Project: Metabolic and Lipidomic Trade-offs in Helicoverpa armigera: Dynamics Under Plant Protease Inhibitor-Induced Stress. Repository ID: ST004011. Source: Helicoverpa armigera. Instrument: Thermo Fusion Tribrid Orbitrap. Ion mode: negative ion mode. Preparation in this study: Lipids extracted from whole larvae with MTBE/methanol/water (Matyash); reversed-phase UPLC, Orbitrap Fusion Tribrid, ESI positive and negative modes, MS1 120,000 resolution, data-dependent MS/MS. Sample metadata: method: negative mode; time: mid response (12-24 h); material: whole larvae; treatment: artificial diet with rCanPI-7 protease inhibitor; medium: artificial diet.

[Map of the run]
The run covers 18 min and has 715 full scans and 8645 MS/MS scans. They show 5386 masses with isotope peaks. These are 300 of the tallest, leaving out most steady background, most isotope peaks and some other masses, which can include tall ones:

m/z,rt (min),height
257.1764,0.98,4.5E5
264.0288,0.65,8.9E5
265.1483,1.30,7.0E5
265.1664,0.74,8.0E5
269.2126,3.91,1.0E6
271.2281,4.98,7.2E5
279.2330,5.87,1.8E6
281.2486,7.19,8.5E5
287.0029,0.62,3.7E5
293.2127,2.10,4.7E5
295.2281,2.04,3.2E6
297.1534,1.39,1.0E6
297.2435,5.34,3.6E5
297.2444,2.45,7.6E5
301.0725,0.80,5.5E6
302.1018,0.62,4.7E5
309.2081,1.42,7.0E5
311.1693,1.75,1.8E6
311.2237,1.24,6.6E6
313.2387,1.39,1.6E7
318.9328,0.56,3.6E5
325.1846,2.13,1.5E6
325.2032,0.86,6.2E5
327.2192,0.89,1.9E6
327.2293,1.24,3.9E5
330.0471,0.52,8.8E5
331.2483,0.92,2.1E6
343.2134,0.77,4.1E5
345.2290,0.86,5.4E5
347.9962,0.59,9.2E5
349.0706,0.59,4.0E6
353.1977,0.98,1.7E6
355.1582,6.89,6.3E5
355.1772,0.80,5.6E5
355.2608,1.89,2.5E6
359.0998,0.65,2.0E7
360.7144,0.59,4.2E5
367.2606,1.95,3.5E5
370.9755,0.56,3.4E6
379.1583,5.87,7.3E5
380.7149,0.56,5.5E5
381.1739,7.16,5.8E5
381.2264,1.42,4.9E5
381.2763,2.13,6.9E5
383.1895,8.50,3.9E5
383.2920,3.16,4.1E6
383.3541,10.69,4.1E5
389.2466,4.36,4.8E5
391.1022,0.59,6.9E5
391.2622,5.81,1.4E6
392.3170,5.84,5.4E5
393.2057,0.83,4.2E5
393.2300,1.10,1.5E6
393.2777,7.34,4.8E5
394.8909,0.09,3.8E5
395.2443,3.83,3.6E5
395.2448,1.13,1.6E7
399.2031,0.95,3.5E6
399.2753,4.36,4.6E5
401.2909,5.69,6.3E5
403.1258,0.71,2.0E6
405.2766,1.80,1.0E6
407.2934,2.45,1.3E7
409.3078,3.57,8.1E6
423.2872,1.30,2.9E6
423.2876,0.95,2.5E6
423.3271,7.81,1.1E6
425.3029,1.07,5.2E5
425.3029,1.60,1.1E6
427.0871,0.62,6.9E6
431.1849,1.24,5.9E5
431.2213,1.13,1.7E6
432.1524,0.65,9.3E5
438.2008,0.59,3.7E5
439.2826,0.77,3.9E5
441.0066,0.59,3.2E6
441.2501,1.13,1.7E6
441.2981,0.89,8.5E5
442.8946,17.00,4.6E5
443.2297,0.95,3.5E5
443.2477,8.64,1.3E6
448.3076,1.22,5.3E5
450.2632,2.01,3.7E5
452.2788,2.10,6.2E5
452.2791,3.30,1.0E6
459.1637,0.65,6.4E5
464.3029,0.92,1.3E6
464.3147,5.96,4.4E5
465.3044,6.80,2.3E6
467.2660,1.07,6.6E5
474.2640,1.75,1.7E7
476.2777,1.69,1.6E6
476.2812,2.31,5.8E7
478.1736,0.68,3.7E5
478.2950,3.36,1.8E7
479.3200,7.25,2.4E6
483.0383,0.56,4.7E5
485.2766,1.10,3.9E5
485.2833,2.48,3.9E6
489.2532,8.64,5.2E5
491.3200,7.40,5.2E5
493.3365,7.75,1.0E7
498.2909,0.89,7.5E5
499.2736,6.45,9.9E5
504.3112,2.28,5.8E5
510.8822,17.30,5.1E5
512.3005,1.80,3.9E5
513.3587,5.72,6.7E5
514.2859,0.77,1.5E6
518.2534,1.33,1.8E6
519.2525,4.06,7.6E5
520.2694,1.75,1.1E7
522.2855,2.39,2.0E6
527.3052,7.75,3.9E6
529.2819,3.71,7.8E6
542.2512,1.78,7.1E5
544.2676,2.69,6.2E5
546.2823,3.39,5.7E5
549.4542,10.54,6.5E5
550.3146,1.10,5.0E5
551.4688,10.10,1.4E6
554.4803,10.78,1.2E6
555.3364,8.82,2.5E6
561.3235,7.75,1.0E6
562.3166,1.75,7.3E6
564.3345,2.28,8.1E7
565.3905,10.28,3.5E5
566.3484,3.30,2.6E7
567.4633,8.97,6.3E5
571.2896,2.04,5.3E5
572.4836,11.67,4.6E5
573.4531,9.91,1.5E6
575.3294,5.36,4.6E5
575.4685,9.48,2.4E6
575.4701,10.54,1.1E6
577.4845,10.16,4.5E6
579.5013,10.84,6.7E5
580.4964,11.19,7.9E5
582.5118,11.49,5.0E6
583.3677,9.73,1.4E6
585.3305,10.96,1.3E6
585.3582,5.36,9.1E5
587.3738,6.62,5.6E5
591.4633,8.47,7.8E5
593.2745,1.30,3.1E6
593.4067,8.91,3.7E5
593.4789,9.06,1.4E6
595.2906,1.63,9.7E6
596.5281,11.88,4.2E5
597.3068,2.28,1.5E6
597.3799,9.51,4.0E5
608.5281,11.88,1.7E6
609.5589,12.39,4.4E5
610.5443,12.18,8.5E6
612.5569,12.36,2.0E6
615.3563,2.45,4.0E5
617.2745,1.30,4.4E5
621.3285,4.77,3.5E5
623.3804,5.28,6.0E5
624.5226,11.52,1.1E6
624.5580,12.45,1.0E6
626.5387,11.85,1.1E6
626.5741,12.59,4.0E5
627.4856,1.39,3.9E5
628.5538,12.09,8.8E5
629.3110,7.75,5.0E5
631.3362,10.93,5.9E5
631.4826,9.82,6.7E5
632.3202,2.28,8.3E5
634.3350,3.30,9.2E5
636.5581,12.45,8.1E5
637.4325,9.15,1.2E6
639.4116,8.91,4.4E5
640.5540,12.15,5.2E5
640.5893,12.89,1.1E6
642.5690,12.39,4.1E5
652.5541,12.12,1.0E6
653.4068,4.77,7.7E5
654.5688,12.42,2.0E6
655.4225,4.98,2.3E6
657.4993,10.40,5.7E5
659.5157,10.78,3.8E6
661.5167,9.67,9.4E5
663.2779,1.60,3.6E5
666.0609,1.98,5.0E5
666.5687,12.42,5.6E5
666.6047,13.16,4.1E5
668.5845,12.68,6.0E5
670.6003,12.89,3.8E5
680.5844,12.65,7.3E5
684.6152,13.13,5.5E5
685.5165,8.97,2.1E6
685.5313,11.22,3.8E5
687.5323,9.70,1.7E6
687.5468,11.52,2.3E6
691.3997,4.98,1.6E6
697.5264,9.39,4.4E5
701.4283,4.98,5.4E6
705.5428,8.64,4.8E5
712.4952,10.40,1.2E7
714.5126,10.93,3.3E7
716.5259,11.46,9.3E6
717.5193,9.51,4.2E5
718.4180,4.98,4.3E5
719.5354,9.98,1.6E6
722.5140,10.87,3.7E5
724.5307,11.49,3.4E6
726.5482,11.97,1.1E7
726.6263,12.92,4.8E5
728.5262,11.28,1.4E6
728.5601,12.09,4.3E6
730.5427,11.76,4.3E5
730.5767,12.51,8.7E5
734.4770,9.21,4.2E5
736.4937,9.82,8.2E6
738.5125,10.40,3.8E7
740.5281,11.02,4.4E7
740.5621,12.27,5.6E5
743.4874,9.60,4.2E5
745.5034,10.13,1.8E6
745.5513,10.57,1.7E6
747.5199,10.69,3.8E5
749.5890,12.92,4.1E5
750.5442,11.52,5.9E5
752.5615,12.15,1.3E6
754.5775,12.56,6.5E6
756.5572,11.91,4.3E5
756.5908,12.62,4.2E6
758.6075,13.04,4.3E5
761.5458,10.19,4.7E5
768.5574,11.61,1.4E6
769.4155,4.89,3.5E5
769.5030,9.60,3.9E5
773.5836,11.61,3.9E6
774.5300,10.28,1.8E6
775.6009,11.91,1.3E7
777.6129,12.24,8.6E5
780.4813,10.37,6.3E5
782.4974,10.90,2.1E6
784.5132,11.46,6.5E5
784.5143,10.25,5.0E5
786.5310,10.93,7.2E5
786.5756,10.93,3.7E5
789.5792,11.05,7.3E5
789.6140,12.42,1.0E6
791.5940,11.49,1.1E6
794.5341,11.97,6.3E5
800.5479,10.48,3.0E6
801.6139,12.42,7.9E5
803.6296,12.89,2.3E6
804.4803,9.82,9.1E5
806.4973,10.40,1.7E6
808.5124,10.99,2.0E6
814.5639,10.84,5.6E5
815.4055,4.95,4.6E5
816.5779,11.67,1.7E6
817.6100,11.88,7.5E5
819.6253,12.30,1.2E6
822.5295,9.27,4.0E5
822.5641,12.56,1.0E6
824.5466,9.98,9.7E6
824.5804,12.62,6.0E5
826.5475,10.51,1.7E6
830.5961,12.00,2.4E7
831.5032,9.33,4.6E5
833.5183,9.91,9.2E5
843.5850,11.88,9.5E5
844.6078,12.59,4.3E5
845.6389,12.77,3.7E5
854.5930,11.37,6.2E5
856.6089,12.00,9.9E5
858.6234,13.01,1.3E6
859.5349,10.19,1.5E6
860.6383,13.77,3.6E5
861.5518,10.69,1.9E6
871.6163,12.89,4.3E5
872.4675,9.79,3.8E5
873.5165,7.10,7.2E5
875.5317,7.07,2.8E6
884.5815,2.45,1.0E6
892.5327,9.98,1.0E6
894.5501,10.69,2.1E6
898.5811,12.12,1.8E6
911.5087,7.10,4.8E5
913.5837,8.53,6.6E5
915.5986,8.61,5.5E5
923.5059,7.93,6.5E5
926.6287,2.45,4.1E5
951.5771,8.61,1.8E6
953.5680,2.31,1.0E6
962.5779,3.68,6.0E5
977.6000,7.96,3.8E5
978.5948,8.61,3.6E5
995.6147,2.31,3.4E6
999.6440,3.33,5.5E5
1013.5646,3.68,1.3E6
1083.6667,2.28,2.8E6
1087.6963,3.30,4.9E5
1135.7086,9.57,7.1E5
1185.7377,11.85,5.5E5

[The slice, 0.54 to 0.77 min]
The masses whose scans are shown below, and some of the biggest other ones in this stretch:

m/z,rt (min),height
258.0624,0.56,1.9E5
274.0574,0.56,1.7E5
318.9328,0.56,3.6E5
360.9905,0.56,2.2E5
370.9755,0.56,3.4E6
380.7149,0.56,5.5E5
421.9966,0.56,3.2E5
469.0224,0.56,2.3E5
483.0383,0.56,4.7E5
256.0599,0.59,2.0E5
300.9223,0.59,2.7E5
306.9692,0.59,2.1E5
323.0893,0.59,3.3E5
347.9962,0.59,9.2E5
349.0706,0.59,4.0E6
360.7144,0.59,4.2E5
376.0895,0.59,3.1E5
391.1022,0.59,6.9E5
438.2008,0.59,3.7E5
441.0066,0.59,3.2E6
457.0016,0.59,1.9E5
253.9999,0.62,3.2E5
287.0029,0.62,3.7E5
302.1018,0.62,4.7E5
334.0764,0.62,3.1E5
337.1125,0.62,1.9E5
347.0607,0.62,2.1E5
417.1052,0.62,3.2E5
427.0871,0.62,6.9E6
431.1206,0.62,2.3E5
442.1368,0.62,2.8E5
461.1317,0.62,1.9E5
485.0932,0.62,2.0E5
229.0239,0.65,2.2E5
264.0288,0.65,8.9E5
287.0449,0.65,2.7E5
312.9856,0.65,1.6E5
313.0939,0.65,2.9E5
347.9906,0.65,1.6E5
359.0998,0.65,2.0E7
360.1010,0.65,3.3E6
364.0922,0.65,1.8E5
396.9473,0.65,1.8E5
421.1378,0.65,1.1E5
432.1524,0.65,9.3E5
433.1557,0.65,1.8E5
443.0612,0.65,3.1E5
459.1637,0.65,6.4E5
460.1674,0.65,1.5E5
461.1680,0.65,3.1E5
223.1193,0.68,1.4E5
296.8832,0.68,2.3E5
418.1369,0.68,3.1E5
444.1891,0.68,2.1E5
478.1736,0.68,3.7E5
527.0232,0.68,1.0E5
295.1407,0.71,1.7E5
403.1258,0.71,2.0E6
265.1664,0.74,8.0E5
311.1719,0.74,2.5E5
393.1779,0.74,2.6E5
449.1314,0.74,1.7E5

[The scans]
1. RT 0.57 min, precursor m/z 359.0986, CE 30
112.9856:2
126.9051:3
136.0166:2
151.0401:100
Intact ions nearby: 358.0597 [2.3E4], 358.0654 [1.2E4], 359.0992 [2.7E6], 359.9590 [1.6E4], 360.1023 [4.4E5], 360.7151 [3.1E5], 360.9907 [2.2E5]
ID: Tentatively COC(=O)c1ccc(OC2OC(CO)C(O)C(O)C2O)cc1 or a related isomer (C14H18O8, [M+HCOO]-). Confidence 0.51. Class: Organooxygen compounds.
Fragment ions: 151.0401 C8H7O3-

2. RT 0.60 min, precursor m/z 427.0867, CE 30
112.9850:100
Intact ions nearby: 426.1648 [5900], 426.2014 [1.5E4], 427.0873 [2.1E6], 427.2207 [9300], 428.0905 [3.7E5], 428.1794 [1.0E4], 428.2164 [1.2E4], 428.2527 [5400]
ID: Appears at about the same time as scan 1, and the two masses fit one molecule, C14H18O8, as [M+HCOO]- there and [M+HCOO+HCOONa]- here. That would make the ion C16H20NaO12-.
Fragment ions: 112.9850 C2H2NaO4-

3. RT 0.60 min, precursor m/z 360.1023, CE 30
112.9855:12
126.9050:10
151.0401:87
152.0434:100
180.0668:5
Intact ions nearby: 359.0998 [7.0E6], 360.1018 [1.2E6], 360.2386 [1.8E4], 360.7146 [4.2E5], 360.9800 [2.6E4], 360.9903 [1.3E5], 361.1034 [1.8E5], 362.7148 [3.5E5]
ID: Ion formula C15H19O10-; adduct and structure open. What was isolated is the M+1 isotope of that ion.

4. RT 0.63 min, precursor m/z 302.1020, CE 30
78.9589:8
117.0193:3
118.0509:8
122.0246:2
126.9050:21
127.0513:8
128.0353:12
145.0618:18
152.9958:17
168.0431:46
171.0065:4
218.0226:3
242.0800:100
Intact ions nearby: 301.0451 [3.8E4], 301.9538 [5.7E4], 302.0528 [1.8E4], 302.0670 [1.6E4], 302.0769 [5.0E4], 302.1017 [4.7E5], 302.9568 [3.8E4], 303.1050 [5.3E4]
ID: C8H20NO6P, [M+HCOO]-: Glycero-3-phosphocholine or an isomer (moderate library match). C[N+](C)(C)CCOP(=O)([O-])OCC(O)CO.
Fragment ions: 242.0800 C7H17NO6P- loss of C2H4O2 | 171.0065 C3H8O6P- | 168.0431 C4H11NO4P- | 152.9958 C3H6O5P- | 78.9589 O3P-

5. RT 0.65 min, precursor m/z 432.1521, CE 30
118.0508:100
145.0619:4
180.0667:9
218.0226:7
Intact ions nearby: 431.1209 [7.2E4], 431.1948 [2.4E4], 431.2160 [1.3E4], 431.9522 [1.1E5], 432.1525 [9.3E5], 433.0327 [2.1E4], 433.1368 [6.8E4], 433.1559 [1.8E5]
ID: Best ion formula, uncertain: C18H26NO11-. Confidence 0.67.
Fragment ions: 180.0667 C9H10NO3- | 118.0508 C4H8NO3-

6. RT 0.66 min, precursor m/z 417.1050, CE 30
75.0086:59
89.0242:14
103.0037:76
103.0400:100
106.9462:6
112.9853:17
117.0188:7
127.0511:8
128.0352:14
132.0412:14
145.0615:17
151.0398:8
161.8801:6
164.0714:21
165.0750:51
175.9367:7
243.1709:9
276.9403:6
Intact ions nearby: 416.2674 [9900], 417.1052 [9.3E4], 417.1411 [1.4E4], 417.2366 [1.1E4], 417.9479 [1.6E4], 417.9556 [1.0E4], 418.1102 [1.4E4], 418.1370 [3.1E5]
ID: Ranked ion formulas (unconfirmed): C18H17N4O8- 0.15. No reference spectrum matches.

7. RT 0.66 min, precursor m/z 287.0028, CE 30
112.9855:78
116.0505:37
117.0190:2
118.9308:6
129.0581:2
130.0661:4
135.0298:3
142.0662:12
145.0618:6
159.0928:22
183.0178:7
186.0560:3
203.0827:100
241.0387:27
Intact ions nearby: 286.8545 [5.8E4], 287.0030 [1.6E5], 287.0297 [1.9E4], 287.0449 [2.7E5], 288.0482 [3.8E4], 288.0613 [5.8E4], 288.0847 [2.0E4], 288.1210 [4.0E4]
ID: Formula: undetermined. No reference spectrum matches. The spectrum may be mixed.

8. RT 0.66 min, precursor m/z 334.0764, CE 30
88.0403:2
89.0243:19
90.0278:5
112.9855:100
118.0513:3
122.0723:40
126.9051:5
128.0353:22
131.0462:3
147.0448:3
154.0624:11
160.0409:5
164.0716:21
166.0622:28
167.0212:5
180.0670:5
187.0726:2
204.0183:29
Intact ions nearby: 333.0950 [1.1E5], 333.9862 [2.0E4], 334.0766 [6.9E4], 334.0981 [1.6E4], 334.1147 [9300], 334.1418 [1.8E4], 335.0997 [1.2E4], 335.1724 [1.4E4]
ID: Best ion formula, uncertain: C10H17NNaO10-. This ion alone may not settle the call. Confidence 0.74. The spectrum may be mixed.
Fragment ions: 180.0670 C9H10NO3- | 164.0716 C9H10NO2- | 160.0409 C9H6NO2- | 128.0353 C5H6NO3- | 112.9855 C2H2NaO4- | 89.0243 C3H5O3-

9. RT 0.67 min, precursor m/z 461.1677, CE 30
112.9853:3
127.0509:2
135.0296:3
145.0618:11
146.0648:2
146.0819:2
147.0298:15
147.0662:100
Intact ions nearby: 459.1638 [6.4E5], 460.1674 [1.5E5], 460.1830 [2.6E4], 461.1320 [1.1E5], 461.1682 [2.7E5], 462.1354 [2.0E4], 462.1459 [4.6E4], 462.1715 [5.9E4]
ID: Tentatively CCC(C)(O)C(O)C(=O)OCc1ccc(OC2OC(CO)C(O)C(O)C2O)cc1 or a related isomer (C19H28O10, [M+HCOO]-). Confidence 0.53.
Fragment ions: 147.0662 C6H11O4- | 147.0298 C5H7O5-
Chance of each structure for C19H28O10 [M+HCOO]-: CCC(C)(O)C(O)C(=O)OCc1ccc(OC2OC(CO)C(O)C(O)C2O)cc1 (19%) | something else (81%)

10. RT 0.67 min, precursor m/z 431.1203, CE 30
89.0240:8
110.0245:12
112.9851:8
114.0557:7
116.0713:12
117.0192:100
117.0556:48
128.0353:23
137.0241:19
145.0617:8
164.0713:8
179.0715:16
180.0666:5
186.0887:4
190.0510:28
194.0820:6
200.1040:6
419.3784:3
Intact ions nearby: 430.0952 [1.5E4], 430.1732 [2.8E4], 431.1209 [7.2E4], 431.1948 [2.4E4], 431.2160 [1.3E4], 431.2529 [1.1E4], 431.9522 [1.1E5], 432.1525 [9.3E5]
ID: Best ion formula, uncertain: C18H23O12-. Confidence 0.80. The spectrum may be mixed.
Fragment ions: 179.0715 C10H11O3- | 137.0241 C7H5O3- | 117.0556 C5H9O3- | 117.0192 C4H5O4- | 89.0240 C3H5O3-

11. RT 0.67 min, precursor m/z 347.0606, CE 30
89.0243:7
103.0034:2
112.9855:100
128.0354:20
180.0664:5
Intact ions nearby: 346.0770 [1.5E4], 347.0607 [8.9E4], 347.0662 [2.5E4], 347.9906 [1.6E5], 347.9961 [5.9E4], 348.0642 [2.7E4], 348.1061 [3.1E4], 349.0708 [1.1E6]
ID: Formula: undetermined. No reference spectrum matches.

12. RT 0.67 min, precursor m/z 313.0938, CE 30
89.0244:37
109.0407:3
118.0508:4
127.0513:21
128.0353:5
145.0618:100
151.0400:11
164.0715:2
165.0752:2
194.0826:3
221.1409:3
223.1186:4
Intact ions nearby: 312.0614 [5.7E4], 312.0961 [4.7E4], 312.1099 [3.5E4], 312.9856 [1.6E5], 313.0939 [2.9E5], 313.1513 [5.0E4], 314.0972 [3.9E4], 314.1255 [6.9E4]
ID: Appears at about the same time as scan 1, and the two masses fit one molecule, C14H18O8, as [M+HCOO]- there and [M-H]- here. The ion is then C14H17O8-.

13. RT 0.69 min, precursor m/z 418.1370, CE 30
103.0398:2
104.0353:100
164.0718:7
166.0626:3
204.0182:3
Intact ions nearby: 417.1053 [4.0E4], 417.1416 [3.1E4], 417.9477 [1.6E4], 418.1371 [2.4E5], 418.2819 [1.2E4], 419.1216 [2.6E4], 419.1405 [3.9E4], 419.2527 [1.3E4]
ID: Formula: undetermined. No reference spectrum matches.

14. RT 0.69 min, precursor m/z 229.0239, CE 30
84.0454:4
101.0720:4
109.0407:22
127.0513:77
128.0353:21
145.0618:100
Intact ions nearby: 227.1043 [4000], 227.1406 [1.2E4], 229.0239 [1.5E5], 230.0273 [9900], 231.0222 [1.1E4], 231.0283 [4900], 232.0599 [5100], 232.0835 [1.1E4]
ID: Formula: undetermined. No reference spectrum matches.

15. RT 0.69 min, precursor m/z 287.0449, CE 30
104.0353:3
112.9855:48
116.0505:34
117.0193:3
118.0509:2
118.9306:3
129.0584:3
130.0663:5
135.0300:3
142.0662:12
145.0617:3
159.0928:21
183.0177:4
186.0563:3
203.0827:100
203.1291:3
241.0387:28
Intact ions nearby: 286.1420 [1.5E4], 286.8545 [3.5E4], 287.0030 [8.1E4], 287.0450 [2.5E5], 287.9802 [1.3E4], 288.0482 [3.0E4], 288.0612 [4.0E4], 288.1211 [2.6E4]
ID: Losses from the precursor: CH2O2 to 241.0387. Formula: undetermined. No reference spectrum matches.

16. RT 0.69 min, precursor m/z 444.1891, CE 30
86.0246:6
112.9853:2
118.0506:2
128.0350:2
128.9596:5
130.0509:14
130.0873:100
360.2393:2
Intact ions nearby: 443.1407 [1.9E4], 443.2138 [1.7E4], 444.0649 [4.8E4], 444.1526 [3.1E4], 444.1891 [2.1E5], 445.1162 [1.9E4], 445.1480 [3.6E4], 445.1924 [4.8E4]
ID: Formula: undetermined. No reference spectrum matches.

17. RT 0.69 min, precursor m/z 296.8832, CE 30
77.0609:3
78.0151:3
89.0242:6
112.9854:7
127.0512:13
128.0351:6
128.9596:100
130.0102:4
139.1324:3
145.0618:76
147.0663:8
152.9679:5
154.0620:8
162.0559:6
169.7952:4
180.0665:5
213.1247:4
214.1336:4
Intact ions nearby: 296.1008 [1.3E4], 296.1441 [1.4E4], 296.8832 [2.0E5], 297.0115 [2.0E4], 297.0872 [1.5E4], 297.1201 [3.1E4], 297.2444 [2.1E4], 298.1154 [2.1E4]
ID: Formula: undetermined. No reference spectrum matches.

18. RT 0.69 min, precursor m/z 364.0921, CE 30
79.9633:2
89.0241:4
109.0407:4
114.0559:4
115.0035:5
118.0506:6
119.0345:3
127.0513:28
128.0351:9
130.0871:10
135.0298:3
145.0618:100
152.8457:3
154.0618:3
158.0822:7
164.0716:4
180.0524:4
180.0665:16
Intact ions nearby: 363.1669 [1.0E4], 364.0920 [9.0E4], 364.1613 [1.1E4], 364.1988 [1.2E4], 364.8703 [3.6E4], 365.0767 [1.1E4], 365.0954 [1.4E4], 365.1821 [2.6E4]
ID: Ranked ion formulas (unconfirmed): C12H19N3O8P- 0.63. Top candidate: [M-H]- of C12H20N3O8P. If C12H19N3O8P-: fragment formulas: 180.0665 C9H10NO3-, 164.0716 C9H10NO2-, 158.0822 C7H12NO3-, 145.0618 C5H9N2O3-, 130.0871 C6H12NO2-, 128.0351 C5H6NO3-, 127.0513 C5H7N2O2-, 118.0506 C4H8NO3-, 115.0035 C4H3O4-, 89.0241 C3H5O3-. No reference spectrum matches.

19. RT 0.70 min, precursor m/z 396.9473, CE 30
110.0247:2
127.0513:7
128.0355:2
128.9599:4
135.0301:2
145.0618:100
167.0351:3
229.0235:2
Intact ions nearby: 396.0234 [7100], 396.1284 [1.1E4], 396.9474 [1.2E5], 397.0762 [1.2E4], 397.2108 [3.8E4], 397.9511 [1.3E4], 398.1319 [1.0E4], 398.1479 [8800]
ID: Formula: undetermined. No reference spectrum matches.

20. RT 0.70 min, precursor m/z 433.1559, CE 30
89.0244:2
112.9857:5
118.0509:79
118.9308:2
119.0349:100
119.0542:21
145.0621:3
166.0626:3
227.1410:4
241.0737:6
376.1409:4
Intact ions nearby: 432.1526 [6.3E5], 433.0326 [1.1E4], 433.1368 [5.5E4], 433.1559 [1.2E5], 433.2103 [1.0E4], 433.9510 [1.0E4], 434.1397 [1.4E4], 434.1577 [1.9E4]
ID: Ranked ion formulas (unconfirmed): C20H25N4O5S- 0.26. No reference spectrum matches.

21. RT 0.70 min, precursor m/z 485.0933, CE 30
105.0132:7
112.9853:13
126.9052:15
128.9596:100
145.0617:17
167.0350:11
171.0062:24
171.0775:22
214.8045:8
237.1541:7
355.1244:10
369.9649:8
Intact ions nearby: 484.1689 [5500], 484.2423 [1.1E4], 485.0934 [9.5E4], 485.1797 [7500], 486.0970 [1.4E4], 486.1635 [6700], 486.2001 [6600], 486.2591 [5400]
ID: Comes out with scan 10, and together they fit one molecule, C16H20O10, as [M+CH3COO]- there and [M+CF3COO]- here. From this scan alone: Formula: undetermined. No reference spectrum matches.

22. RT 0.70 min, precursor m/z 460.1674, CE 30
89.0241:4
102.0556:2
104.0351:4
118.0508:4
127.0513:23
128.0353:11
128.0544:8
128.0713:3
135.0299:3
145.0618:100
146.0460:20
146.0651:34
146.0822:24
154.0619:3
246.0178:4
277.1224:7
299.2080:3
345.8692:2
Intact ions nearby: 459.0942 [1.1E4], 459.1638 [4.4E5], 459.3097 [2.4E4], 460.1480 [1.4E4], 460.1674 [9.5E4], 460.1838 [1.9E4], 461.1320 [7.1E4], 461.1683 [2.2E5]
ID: Formula: undetermined. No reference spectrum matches.

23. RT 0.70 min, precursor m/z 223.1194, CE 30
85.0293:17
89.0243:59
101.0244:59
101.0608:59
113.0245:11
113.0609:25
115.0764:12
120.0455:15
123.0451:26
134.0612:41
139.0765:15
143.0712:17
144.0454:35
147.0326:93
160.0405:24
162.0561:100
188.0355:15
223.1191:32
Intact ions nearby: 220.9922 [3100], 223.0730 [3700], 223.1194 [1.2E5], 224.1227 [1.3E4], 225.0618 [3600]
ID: Likely formula C9H20O6 ([M-H]-, ion C9H19O6-).

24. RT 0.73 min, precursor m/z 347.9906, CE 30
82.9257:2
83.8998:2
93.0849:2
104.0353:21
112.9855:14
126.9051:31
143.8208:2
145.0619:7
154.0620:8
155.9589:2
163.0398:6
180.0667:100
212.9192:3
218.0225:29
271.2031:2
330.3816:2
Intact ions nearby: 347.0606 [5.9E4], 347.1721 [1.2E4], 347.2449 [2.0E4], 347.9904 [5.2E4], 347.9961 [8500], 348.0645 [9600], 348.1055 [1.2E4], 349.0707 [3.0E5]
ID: Formula: undetermined. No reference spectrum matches. The spectrum may be mixed.

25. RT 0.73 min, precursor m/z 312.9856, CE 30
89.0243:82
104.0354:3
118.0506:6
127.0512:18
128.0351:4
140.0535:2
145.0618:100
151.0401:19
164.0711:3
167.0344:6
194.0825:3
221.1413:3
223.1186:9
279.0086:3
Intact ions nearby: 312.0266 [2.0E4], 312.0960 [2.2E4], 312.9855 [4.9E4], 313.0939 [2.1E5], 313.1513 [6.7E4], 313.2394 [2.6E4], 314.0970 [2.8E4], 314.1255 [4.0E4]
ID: Formula: undetermined. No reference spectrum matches. The spectrum may be mixed.

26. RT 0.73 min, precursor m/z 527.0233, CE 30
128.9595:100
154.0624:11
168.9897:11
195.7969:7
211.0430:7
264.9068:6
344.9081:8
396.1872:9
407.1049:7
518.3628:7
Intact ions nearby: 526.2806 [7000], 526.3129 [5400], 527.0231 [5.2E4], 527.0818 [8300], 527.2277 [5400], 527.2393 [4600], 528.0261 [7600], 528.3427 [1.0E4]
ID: Likely inorganic or metal-containing ion. A better scan would help confirm this. Confidence 0.78.

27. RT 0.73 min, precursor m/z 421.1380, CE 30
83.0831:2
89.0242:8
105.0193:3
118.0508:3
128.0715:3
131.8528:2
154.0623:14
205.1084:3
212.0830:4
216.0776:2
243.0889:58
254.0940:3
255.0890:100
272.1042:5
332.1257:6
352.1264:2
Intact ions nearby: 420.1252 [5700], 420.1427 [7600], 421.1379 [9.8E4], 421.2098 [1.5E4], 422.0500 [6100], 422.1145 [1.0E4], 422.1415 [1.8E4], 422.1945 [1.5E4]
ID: Best ion formula, uncertain: C18H21N4O8-. Confidence 0.89.
Fragment ions: 332.1257 C16H18N3O5- loss of C2H3NO3 | 272.1042 C14H14N3O3- | 255.0890 C13H11N4O2- | 243.0889 C12H11N4O2- | 212.0830 C12H10N3O- | 154.0623 C6H8N3O2- | 89.0242 C3H5O3-

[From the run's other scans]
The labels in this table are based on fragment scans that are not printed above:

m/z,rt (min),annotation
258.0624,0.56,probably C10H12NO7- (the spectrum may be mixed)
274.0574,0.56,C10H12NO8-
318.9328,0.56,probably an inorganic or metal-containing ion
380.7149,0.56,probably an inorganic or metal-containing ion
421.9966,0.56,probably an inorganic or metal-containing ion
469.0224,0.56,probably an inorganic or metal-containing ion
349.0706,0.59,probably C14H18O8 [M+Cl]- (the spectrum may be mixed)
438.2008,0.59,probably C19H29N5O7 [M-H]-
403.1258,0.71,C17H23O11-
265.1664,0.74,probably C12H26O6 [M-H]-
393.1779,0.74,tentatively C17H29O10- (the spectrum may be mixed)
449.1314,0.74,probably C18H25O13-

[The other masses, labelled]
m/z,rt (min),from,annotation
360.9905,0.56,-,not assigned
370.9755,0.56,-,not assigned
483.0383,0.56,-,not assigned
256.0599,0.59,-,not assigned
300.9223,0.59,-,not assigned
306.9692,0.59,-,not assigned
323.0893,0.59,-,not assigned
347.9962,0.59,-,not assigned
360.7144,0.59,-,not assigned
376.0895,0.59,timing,probably [M+NO3]- of the molecule that gives 349.0706 (C14H18O8)
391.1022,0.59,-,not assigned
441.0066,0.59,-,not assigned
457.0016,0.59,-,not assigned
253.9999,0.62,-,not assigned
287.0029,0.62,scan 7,not assigned
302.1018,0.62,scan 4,"tentatively Glycero-3-phosphocholine or an isomer, C8H20NO6P [M+HCOO]-"
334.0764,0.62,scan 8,tentatively C10H17NNaO10- (the spectrum may be mixed)
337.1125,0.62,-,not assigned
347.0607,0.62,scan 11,not assigned
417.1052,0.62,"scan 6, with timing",probably [M+HCOO]- of the molecule that gives 431.1206 (tentatively C16H20O10)
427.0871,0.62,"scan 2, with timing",probably [M+HCOO+HCOONa]- of the molecule that gives 359.0998 (tentatively COC(=O)c1ccc(OC2OC(CO)C(O)C(O)C2O)cc1 or an isomer)
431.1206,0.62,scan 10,"tentatively C18H23O12- (the spectrum may be mixed), which with 417.1052 and 485.0932 fits [M+CH3COO]- of C16H20O10"
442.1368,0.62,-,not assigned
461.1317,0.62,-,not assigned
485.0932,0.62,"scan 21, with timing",probably [M+CF3COO]- of the molecule that gives 431.1206 (tentatively C16H20O10)
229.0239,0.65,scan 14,not assigned
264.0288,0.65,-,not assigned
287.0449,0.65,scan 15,not assigned
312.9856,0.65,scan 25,not assigned
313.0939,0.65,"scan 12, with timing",probably [M-H]- of the molecule that gives 359.0998 (tentatively COC(=O)c1ccc(OC2OC(CO)C(O)C(O)C2O)cc1 or an isomer)
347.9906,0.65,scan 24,not assigned
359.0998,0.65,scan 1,"tentatively COC(=O)c1ccc(OC2OC(CO)C(O)C(O)C2O)cc1 or an isomer, C14H18O8 [M+HCOO]-"
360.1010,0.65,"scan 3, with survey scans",probably an isotope peak of 359.0998
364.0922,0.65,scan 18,not assigned
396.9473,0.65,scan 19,not assigned
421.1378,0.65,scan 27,tentatively C18H21N4O8-
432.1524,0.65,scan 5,tentatively C18H26NO11-
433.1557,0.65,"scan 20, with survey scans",probably an isotope peak of 432.1524
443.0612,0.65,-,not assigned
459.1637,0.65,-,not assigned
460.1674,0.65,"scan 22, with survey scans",probably an isotope peak of 459.1637
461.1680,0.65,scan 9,"tentatively CCC(C)(O)C(O)C(=O)OCc1ccc(OC2OC(CO)C(O)C(O)C2O)cc1 or an isomer, C19H28O10 [M+HCOO]-"
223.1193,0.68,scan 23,probably C9H20O6 [M-H]-
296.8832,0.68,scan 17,not assigned
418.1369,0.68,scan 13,not assigned
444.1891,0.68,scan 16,not assigned
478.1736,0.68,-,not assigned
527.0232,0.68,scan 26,probably an inorganic or metal-containing ion
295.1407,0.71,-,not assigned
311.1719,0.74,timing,probably [M+HCOO]- of the molecule that gives 265.1664 (C12H26O6)

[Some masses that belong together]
- At 0.59 min, 2 masses probably come from one molecule, C14H18O8: 349.0706 [M+Cl]- and 376.0895 [M+NO3]-.
- At 0.62 min, 3 masses probably come from one molecule, C16H20O10: 431.1206 [M+CH3COO]-, 417.1052 [M+HCOO]- and 485.0932 [M+CF3COO]-.
- At 0.65 min, 3 masses probably come from one molecule, tentatively COC(=O)c1ccc(OC2OC(CO)C(O)C(O)C2O)cc1 or an isomer (C14H18O8): 359.0998 [M+HCOO]-, 313.0939 [M-H]- and 427.0871 [M+HCOO+HCOONa]-.
- At 0.74 min, 2 masses probably come from one molecule, C12H26O6: 265.1664 [M-H]- and 311.1719 [M+HCOO]-.